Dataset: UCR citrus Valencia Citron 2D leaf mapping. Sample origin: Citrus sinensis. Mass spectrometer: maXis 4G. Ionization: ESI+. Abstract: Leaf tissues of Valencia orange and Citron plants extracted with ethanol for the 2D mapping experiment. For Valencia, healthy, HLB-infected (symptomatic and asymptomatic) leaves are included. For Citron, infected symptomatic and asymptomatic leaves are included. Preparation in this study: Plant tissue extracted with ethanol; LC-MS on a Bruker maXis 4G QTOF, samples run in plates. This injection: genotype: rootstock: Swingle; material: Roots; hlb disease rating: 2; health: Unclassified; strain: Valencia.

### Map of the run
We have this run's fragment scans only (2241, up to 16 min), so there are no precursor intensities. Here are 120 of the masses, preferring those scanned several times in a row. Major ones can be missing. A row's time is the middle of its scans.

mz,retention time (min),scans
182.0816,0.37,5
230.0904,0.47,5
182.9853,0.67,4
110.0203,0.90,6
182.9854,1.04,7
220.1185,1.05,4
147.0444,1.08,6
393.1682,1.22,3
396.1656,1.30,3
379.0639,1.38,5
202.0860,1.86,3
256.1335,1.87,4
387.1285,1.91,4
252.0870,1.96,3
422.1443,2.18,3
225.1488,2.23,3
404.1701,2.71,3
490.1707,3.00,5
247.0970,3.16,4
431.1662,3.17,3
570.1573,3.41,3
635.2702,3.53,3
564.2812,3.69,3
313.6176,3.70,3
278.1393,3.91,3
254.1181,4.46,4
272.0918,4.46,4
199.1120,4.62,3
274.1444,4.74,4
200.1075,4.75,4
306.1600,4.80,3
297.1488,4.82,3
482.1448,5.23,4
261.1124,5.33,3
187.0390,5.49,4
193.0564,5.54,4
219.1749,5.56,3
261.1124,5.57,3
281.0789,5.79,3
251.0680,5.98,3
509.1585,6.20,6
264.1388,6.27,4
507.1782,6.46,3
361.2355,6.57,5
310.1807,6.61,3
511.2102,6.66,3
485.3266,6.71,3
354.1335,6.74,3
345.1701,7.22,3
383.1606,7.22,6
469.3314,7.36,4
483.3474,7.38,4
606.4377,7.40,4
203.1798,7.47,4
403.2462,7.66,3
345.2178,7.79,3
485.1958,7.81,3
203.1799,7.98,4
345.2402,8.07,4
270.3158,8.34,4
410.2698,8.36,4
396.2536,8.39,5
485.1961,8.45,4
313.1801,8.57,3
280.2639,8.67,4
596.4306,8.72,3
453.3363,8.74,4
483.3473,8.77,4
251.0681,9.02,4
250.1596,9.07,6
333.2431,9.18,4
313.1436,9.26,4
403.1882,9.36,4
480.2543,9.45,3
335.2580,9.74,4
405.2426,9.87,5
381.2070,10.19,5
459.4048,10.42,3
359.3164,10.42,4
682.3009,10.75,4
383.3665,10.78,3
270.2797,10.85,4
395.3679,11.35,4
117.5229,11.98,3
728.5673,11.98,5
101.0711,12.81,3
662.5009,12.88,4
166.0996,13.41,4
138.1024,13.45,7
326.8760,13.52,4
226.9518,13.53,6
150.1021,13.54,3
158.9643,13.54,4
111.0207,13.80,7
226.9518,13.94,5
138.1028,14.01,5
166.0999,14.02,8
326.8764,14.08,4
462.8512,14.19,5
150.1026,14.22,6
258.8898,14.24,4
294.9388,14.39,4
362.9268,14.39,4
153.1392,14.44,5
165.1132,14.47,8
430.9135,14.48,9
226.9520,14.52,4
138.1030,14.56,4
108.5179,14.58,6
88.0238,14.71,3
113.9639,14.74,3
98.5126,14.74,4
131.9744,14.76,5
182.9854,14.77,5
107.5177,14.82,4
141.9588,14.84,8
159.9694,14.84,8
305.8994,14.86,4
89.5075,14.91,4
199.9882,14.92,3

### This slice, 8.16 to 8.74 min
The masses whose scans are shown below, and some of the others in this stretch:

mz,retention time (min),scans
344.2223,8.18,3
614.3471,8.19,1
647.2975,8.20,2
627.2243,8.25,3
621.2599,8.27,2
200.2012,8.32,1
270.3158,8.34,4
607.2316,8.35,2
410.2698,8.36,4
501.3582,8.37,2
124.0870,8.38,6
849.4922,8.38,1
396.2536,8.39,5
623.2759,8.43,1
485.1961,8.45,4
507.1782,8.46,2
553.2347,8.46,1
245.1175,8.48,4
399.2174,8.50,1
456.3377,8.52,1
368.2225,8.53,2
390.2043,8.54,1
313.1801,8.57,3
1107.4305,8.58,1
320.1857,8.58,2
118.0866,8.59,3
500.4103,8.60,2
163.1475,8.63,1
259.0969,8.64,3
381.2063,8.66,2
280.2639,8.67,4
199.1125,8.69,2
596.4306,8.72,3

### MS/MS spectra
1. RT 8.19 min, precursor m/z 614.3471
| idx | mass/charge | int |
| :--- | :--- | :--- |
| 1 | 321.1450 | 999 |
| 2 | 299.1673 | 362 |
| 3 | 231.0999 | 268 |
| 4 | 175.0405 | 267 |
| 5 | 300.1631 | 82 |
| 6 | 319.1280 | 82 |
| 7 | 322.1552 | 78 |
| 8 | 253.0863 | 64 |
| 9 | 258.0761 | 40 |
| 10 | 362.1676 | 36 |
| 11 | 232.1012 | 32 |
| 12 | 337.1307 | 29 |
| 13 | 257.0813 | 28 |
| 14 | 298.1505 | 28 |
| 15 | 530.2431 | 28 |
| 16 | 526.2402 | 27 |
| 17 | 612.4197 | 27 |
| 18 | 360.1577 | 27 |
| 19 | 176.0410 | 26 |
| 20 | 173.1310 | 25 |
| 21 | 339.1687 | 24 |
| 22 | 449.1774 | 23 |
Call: Best ion formula, uncertain: C38H48NO6+. Another ion of the same compound would help confirm this. Much of the strong signal is not assigned to this ion.

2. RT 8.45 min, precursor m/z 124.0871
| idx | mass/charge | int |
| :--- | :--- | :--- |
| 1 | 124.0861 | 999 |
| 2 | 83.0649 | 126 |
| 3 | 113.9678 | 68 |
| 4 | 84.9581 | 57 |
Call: Best ion formula, uncertain: C6H10N3+.

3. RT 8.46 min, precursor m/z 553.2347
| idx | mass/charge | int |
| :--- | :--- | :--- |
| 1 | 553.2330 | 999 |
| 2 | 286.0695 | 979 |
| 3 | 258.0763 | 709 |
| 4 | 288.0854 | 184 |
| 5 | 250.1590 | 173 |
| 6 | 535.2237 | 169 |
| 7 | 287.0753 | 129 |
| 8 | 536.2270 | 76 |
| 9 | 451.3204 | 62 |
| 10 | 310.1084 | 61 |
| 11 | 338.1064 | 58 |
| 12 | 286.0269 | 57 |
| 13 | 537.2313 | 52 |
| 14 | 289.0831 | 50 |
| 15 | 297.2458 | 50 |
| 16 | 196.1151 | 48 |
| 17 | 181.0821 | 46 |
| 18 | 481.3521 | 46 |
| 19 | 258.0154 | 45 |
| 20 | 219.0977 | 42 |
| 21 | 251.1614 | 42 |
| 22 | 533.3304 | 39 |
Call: Losses from the precursor: H2O to 535.2237. Tentative formulas, best first: C30H37N2O6S+, score 0.32; C33H33N2O6+, score 0.17.

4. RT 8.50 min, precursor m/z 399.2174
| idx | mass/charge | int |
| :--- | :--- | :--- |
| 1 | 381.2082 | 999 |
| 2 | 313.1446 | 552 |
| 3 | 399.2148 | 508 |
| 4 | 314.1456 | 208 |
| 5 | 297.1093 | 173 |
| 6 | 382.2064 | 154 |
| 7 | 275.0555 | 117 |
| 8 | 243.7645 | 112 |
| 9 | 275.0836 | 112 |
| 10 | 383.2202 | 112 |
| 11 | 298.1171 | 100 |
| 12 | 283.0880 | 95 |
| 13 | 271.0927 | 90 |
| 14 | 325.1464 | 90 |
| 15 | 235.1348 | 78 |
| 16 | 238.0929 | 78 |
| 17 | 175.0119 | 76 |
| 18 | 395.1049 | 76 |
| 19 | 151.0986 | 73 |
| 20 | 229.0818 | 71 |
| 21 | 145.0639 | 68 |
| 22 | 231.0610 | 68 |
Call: Best ion formula, uncertain: C24H31O5+.
Annotated peaks: 145.0639 C10H9O+; 235.1348 C14H19O3+; 313.1446 C19H21O4+ loss of C5H10O; 325.1464 C20H21O4+ loss of C4H10O; 381.2082 C24H29O4+ loss of H2O; 399.2148 C24H31O5+ (precursor)

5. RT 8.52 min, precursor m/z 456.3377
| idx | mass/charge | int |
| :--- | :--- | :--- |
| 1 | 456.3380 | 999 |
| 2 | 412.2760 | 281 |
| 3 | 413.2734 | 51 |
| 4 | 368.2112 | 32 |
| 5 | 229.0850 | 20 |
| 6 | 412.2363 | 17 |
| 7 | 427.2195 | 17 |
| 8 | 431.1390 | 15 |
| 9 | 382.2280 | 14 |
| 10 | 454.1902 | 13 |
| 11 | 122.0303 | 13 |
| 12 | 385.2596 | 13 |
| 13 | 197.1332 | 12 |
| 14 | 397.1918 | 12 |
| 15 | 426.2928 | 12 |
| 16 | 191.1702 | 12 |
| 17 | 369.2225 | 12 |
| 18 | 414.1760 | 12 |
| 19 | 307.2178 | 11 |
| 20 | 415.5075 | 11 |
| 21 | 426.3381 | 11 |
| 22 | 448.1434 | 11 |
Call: Likely ethyl violet, CCN(CC)c1ccc(C(=C2C=CC(=[N+](CC)CC)C=C2)c2ccc(N(CC)CC)cc2)cc1 (C31H42N3, [M]+).
Annotated peaks: 197.1332 C15H17+; 307.2178 C21H27N2+; 412.2760 C28H34N3+ loss of C3H8; 426.2928 C29H36N3+ loss of C2H6; 456.3380 C31H42N3+ (precursor)
Chance of each structure for C31H42N3 [M]+: ethyl violet, CCN(CC)c1ccc(C(=C2C=CC(=[N+](CC)CC)C=C2)c2ccc(N(CC)CC)cc2)cc1 (0.77); none of these (0.23)

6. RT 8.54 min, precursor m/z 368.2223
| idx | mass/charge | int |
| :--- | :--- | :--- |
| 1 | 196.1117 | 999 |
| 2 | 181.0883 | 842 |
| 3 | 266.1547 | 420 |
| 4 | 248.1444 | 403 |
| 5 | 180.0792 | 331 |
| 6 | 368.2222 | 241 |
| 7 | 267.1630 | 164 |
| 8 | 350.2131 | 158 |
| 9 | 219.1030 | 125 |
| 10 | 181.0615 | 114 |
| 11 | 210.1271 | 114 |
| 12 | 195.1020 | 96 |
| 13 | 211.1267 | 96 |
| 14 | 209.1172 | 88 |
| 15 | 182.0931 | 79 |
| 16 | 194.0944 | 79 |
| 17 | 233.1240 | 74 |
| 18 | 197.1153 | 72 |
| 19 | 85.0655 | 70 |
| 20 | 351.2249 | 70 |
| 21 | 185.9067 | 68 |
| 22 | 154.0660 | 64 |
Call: Composition C23H30NO3+; not identified further.
Annotated peaks: 85.0655 C5H9O+; 154.0660 C11H8N+; 195.1020 C11H15O3+; 196.1117 C14H14N+; 209.1172 C12H17O3+; 210.1271 C15H16N+; 219.1030 C13H15O3+; 248.1444 C18H18N+; 266.1547 C18H20NO+; 350.2131 C23H28NO2+ loss of H2O; 368.2222 C23H30NO3+ (precursor)

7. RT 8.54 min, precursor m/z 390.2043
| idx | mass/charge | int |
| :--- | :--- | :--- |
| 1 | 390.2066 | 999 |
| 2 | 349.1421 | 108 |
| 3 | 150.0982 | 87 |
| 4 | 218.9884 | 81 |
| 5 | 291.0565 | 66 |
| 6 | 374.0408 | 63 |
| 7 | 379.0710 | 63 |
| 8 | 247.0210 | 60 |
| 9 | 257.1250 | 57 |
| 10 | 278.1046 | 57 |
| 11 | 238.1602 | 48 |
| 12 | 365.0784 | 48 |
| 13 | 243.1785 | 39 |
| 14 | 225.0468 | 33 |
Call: Best ion formula, uncertain: C23H29NNaO3+. Another ion of the same compound would help confirm this.

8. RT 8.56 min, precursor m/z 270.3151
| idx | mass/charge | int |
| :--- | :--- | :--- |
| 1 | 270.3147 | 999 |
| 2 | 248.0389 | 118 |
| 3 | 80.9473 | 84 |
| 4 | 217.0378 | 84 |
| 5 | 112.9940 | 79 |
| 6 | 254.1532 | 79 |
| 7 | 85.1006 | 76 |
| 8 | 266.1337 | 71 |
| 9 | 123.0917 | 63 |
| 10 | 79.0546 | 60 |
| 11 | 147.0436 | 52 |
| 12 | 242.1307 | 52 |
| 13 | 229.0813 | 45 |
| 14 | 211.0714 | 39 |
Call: Composition C18H40N+; not identified further. A better scan would help confirm this.

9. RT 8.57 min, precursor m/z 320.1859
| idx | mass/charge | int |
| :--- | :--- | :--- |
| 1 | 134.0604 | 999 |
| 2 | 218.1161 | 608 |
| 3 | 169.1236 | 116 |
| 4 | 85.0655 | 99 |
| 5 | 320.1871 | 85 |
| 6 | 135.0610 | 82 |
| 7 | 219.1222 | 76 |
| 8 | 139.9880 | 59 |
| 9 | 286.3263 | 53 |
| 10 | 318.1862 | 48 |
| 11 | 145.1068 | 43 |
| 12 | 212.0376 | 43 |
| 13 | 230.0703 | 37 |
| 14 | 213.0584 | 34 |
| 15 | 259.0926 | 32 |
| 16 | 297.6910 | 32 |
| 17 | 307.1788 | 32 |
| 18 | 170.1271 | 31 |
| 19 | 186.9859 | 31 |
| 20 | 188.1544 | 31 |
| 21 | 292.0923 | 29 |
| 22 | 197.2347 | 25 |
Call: Ion C18H26NO4+, likely [M+H]+ of C18H25NO4; structure open. A better scan would help confirm this.
Annotated peaks: 85.0655 C5H9O+; 134.0604 C8H8NO+; 169.1236 C10H17O2+; 218.1161 C13H16NO2+; 320.1871 C18H26NO4+ (precursor)

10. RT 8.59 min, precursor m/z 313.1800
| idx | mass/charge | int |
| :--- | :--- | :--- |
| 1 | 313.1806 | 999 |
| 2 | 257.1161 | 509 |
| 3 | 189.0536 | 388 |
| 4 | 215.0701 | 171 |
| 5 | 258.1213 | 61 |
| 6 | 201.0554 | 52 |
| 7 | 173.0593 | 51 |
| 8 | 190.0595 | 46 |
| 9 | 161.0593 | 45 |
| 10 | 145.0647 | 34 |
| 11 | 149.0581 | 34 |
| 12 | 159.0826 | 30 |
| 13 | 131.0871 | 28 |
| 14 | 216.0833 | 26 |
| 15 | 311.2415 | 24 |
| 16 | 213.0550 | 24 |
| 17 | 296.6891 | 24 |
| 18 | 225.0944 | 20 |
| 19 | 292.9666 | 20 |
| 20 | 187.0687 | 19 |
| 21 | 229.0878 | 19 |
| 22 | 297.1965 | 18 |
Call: Ion C20H25O3+, likely [M+H]+ of C20H24O3; structure open.
Annotated peaks: 131.0871 C10H11+; 145.0647 C10H9O+; 161.0593 C10H9O2+; 173.0593 C11H9O2+; 189.0536 C11H9O3+; 201.0554 C12H9O3+; 213.0550 C13H9O3+; 215.0701 C13H11O3+ loss of C7H14; 257.1161 C16H17O3+ loss of C4H8; 313.1806 C20H25O3+ (precursor)

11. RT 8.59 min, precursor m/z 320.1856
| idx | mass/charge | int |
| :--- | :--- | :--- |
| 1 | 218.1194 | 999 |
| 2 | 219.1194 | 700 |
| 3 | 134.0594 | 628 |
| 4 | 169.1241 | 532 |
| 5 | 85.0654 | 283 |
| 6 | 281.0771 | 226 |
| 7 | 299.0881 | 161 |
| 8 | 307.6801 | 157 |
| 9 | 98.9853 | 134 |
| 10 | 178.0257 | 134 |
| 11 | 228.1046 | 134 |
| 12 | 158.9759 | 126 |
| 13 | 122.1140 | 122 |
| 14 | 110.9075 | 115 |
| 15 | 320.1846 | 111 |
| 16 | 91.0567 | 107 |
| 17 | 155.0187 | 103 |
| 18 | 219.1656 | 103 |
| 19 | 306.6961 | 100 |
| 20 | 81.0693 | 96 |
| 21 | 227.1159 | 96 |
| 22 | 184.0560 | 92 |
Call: Best ion formula, uncertain: C18H26NO4+.
Annotated peaks: 81.0693 C6H9+; 85.0654 C5H9O+; 134.0594 C8H8NO+; 169.1241 C10H17O2+; 218.1194 C13H16NO2+; 320.1846 C18H26NO4+ (precursor)

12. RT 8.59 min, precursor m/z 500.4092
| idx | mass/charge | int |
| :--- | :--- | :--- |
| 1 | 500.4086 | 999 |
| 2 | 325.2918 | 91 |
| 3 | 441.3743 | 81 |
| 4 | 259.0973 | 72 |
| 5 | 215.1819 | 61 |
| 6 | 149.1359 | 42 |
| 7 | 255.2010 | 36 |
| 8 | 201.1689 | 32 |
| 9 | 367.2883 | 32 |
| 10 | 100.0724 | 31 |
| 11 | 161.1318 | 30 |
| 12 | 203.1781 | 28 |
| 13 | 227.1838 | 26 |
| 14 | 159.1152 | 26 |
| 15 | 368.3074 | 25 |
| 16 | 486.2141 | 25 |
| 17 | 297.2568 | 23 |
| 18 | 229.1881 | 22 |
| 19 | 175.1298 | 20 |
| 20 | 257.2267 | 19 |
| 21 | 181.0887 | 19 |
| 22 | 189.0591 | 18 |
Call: Best ion formula, uncertain: C32H54NO3+.

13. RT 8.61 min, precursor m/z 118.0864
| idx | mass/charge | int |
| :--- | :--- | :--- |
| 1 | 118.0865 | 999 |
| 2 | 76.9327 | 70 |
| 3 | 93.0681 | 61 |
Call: Composition C5H12NO2+; not identified further. A better scan would help confirm this.

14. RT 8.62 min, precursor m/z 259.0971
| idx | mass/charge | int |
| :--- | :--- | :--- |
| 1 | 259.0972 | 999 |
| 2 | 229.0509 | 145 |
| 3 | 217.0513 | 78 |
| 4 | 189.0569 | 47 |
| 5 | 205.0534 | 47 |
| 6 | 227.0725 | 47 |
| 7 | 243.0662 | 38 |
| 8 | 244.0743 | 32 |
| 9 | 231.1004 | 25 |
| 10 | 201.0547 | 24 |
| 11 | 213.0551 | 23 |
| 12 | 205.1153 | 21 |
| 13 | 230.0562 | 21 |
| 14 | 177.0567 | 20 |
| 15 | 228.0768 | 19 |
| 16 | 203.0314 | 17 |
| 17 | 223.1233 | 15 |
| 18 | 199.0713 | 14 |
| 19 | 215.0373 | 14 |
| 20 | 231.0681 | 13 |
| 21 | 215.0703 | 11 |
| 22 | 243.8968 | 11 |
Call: Ion C15H15O4+, likely [M+H]+ of C15H14O4; structure open.
Annotated peaks: 201.0547 C12H9O3+ loss of C3H6O; 213.0551 C13H9O3+ loss of C2H6O; 215.0703 C13H11O3+ loss of C2H4O; 217.0513 C12H9O4+ loss of C3H6; 227.0725 C14H11O3+ loss of CH4O; 229.0509 C13H9O4+ loss of C2H6; 231.1004 C14H15O3+ loss of CO; 243.0662 C14H11O4+ loss of CH4; 259.0972 C15H15O4+ (precursor)
Chance of each structure for C15H14O4 [M+H]+: Xanthoxyletin, COc1c2c(cc3oc(=O)ccc13)OC(C)(C)C=C2 (0.24); 5-Methoxyseselin, COc1cc2c(c3oc(=O)ccc13)C=CC(C)(C)O2 (0.07); none of these (0.69)

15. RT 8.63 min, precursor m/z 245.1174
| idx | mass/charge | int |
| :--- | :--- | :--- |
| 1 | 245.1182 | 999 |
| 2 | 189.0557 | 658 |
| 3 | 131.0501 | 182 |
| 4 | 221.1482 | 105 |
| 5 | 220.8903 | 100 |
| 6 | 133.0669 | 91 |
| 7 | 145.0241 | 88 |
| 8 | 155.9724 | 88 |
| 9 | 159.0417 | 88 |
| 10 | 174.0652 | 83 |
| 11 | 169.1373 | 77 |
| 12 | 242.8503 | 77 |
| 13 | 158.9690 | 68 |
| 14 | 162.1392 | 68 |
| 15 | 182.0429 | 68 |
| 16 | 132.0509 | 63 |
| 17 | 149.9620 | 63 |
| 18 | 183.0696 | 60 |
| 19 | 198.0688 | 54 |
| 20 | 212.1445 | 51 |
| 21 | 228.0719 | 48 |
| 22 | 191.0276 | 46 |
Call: [M+H]+ of C15H16O3; best candidate, uncertain: Osthole, COc1ccc2ccc(=O)oc2c1CC=C(C)C.

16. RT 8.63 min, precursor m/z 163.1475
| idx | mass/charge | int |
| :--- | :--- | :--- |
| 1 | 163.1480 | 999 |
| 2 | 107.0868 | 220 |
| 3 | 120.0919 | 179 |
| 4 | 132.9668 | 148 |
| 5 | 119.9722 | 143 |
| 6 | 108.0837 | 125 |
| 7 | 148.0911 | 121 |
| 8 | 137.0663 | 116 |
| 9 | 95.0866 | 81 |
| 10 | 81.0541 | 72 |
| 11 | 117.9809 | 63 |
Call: Best ion formula, uncertain: C12H19+. May be an in-source fragment.

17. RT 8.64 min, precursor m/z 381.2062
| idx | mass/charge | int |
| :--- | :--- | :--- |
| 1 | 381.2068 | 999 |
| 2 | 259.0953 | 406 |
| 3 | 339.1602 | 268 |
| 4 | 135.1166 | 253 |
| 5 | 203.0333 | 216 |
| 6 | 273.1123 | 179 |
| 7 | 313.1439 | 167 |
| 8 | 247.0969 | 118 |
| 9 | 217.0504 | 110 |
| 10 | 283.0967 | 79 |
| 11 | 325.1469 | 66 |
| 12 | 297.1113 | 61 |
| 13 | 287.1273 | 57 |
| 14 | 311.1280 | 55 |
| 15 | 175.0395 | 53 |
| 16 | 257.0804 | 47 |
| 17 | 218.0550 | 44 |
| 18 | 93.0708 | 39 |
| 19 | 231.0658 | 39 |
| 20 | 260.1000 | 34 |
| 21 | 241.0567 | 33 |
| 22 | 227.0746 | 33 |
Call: Ion C24H29O4+, likely [M+H]+ of C24H28O4; structure open.
Annotated peaks: 93.0708 C7H9+; 135.1166 C10H15+; 175.0395 C10H7O3+; 203.0333 C11H7O4+; 217.0504 C12H9O4+; 231.0658 C13H11O4+; 247.0969 C14H15O4+; 257.0804 C15H13O4+; 259.0953 C15H15O4+; 273.1123 C16H17O4+; 283.0967 C17H15O4+ loss of C7H14; 287.1273 C17H19O4+ loss of C7H10; 297.1113 C18H17O4+ loss of C6H12; 311.1280 C19H19O4+ loss of C5H10; 313.1439 C19H21O4+ loss of C5H8; 325.1469 C20H21O4+ loss of C4H8; 339.1602 C21H23O4+ loss of C3H6; 381.2068 C24H29O4+ (precursor)
Chance of each structure for C24H28O4 [M+H]+: Kinocoumarin, C=CC(C)(C)C1=Cc2c(c(C(C)(C)C=C)c3oc(=O)ccc3c2O)OC1(C)C (0.08); Clausarin, C=CC(C)(C)c1cc2c(O)c3c(c(C(C)(C)C=C)c2oc1=O)OC(C)(C)C=C3 (0.06); none of these (0.86)

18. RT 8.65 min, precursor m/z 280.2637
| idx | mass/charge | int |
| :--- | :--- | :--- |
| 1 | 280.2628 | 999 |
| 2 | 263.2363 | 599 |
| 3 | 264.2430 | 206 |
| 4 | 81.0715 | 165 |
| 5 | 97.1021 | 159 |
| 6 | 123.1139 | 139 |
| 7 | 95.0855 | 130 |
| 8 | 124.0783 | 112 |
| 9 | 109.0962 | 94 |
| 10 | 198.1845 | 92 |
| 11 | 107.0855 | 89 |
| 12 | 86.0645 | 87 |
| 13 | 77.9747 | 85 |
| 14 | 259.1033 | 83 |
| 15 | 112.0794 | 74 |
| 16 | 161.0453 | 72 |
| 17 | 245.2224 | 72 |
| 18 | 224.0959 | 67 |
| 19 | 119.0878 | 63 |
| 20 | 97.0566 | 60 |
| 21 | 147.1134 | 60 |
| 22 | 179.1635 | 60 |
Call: Tentatively the lipid FA 18:2 amide (C18H33NO, [M+H]+).
Annotated peaks: 81.0715 C6H9+; 95.0855 C7H11+; 97.1021 C7H13+; 107.0855 C8H11+; 198.1845 C12H24NO+ loss of C6H10; 263.2363 C18H31O+ loss of NH3; 280.2628 C18H34NO+ (precursor)

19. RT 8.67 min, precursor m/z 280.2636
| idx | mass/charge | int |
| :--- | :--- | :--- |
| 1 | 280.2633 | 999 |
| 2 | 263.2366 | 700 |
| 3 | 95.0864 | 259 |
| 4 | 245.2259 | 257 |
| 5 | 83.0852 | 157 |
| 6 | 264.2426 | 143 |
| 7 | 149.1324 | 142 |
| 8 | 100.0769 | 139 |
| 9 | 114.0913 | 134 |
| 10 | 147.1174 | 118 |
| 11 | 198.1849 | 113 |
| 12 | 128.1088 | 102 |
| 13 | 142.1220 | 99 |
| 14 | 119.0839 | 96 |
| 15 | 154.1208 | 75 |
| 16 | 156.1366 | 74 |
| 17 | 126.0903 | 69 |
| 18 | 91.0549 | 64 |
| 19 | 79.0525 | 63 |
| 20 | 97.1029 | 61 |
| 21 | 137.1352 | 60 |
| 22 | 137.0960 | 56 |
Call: Probably FA 18:2 amide, C18H33NO, as [M+H]+.
Annotated peaks: 83.0852 C6H11+; 91.0549 C7H7+; 95.0864 C7H11+; 100.0769 C5H10NO+; 114.0913 C6H12NO+; 126.0903 C7H12NO+; 137.0960 C9H13O+; 142.1220 C8H16NO+; 147.1174 C11H15+; 149.1324 C11H17+; 198.1849 C12H24NO+ loss of C6H10; 245.2259 C18H29+ loss of H2O + NH3; 263.2366 C18H31O+ loss of NH3; 280.2633 C18H34NO+ (precursor)

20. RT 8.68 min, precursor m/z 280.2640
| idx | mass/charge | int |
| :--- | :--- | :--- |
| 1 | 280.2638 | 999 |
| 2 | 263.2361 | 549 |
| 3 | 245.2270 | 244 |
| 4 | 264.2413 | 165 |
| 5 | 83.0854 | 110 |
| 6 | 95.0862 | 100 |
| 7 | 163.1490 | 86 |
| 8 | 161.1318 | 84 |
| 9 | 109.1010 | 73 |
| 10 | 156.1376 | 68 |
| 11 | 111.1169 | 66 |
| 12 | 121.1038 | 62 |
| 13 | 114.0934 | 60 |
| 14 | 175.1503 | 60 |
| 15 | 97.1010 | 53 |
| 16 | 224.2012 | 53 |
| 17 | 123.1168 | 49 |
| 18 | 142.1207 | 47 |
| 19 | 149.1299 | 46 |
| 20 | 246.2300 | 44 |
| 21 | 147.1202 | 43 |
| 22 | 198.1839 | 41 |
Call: Tentatively the lipid FA 18:2 amide (C18H33NO, [M+H]+).
Annotated peaks: 83.0854 C6H11+; 95.0862 C7H11+; 97.1010 C7H13+; 109.1010 C8H13+; 111.1169 C8H15+; 123.1168 C9H15+; 156.1376 C9H18NO+; 163.1490 C12H19+; 198.1839 C12H24NO+ loss of C6H10; 224.2012 C14H26NO+ loss of C4H8; 245.2270 C18H29+ loss of H2O + NH3; 263.2361 C18H31O+ loss of NH3; 280.2638 C18H34NO+ (precursor)

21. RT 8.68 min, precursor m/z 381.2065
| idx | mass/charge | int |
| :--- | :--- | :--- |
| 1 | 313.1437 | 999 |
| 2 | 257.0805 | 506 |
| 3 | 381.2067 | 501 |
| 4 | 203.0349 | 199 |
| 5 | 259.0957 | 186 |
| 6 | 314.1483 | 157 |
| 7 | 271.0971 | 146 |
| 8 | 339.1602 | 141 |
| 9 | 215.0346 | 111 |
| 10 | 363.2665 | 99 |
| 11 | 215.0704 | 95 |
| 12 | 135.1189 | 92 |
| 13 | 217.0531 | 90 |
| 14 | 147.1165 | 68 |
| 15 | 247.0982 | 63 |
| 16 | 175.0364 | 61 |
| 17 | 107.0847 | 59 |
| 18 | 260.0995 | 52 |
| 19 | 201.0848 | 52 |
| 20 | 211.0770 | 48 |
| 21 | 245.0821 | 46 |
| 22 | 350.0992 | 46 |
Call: Ion C24H29O4+, likely [M+H]+ of C24H28O4; structure open.
Annotated peaks: 107.0847 C8H11+; 147.1165 C11H15+; 203.0349 C11H7O4+; 211.0770 C14H11O2+; 215.0346 C12H7O4+; 215.0704 C13H11O3+; 245.0821 C14H13O4+; 247.0982 C14H15O4+; 257.0805 C15H13O4+; 259.0957 C15H15O4+; 271.0971 C16H15O4+; 313.1437 C19H21O4+ loss of C5H8; 339.1602 C21H23O4+ loss of C3H6; 381.2067 C24H29O4+ (precursor)

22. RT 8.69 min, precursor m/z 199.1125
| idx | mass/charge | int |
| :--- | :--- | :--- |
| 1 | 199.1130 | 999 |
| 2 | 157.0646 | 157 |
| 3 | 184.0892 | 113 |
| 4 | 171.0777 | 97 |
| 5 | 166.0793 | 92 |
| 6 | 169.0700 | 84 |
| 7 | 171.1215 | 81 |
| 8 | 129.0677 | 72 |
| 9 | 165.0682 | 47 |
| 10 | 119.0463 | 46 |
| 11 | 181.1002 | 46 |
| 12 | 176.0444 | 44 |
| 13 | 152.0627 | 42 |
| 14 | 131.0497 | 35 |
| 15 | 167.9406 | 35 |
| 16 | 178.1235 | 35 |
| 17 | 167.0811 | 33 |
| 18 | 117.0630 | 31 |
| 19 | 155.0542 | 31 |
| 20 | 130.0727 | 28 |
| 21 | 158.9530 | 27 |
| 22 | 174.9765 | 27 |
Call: Best ion formula, uncertain: C14H15O+.

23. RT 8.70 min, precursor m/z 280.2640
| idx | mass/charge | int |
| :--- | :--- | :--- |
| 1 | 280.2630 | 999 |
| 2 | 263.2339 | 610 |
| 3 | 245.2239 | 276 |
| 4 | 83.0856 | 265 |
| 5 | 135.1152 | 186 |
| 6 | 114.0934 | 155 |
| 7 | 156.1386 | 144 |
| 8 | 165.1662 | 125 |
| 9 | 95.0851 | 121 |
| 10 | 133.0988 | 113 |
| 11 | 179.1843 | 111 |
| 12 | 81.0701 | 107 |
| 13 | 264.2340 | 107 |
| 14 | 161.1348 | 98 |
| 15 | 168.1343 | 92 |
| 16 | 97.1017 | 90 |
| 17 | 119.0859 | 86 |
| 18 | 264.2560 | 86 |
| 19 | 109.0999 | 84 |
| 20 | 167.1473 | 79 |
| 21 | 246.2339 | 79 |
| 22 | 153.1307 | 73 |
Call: Best ion formula, uncertain: C18H34NO+.

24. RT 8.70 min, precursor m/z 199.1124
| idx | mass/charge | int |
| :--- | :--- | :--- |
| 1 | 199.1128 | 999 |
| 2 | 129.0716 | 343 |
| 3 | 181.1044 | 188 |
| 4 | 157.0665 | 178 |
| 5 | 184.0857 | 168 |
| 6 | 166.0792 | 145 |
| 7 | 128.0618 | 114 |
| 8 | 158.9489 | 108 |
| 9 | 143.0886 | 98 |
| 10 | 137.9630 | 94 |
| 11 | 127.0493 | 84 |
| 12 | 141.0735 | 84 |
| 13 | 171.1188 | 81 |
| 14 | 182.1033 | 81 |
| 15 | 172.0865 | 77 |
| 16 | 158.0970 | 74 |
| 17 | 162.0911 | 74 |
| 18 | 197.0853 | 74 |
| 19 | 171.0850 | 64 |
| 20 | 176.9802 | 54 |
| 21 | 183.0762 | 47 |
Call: Best ion formula, uncertain: C14H15O+.

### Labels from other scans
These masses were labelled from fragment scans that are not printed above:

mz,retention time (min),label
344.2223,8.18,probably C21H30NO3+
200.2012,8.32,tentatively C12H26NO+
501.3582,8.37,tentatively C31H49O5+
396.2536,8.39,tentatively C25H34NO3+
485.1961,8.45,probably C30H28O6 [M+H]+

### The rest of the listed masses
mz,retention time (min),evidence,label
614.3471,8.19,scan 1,tentatively C38H48NO6+ (the spectrum may be mixed)
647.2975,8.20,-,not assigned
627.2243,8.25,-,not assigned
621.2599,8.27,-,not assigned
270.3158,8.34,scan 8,probably C18H40N+
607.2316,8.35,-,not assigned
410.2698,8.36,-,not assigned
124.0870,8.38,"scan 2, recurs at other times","tentatively C6H10N3+ (perhaps background, or a peak's tail)"
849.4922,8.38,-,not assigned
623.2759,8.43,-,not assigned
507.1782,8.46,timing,probably [M+Na]+ of the molecule that gives 485.1961 (C30H28O6)
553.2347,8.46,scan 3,not assigned
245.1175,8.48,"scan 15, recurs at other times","tentatively Osthole, C15H16O3 [M+H]+ (perhaps background, or a peak's tail)"
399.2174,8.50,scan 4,tentatively C24H31O5+
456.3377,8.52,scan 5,"likely ethyl violet, C31H42N3 [M]+, usually a lab contaminant"
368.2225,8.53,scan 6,C23H30NO3+
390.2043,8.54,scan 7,tentatively C23H29NNaO3+
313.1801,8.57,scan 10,probably C20H24O3 [M+H]+
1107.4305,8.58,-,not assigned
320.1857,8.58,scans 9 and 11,probably C18H25NO4 [M+H]+
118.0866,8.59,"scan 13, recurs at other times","probably C5H12NO2+ (perhaps background, or a peak's tail)"
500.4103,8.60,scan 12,tentatively C32H54NO3+
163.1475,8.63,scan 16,tentatively C12H19+
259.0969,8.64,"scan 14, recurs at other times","probably C15H14O4 [M+H]+ (perhaps background, or a peak's tail)"
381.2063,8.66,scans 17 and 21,probably C24H28O4 [M+H]+
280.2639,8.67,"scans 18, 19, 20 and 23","likely FA 18:2 amide, C18H33NO [M+H]+"
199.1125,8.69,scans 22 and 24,tentatively C14H15O+
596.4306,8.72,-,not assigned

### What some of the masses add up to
- At 8.45 min, 2 masses probably come from one molecule, C30H28O6: 485.1961 [M+H]+ and 507.1782 [M+Na]+.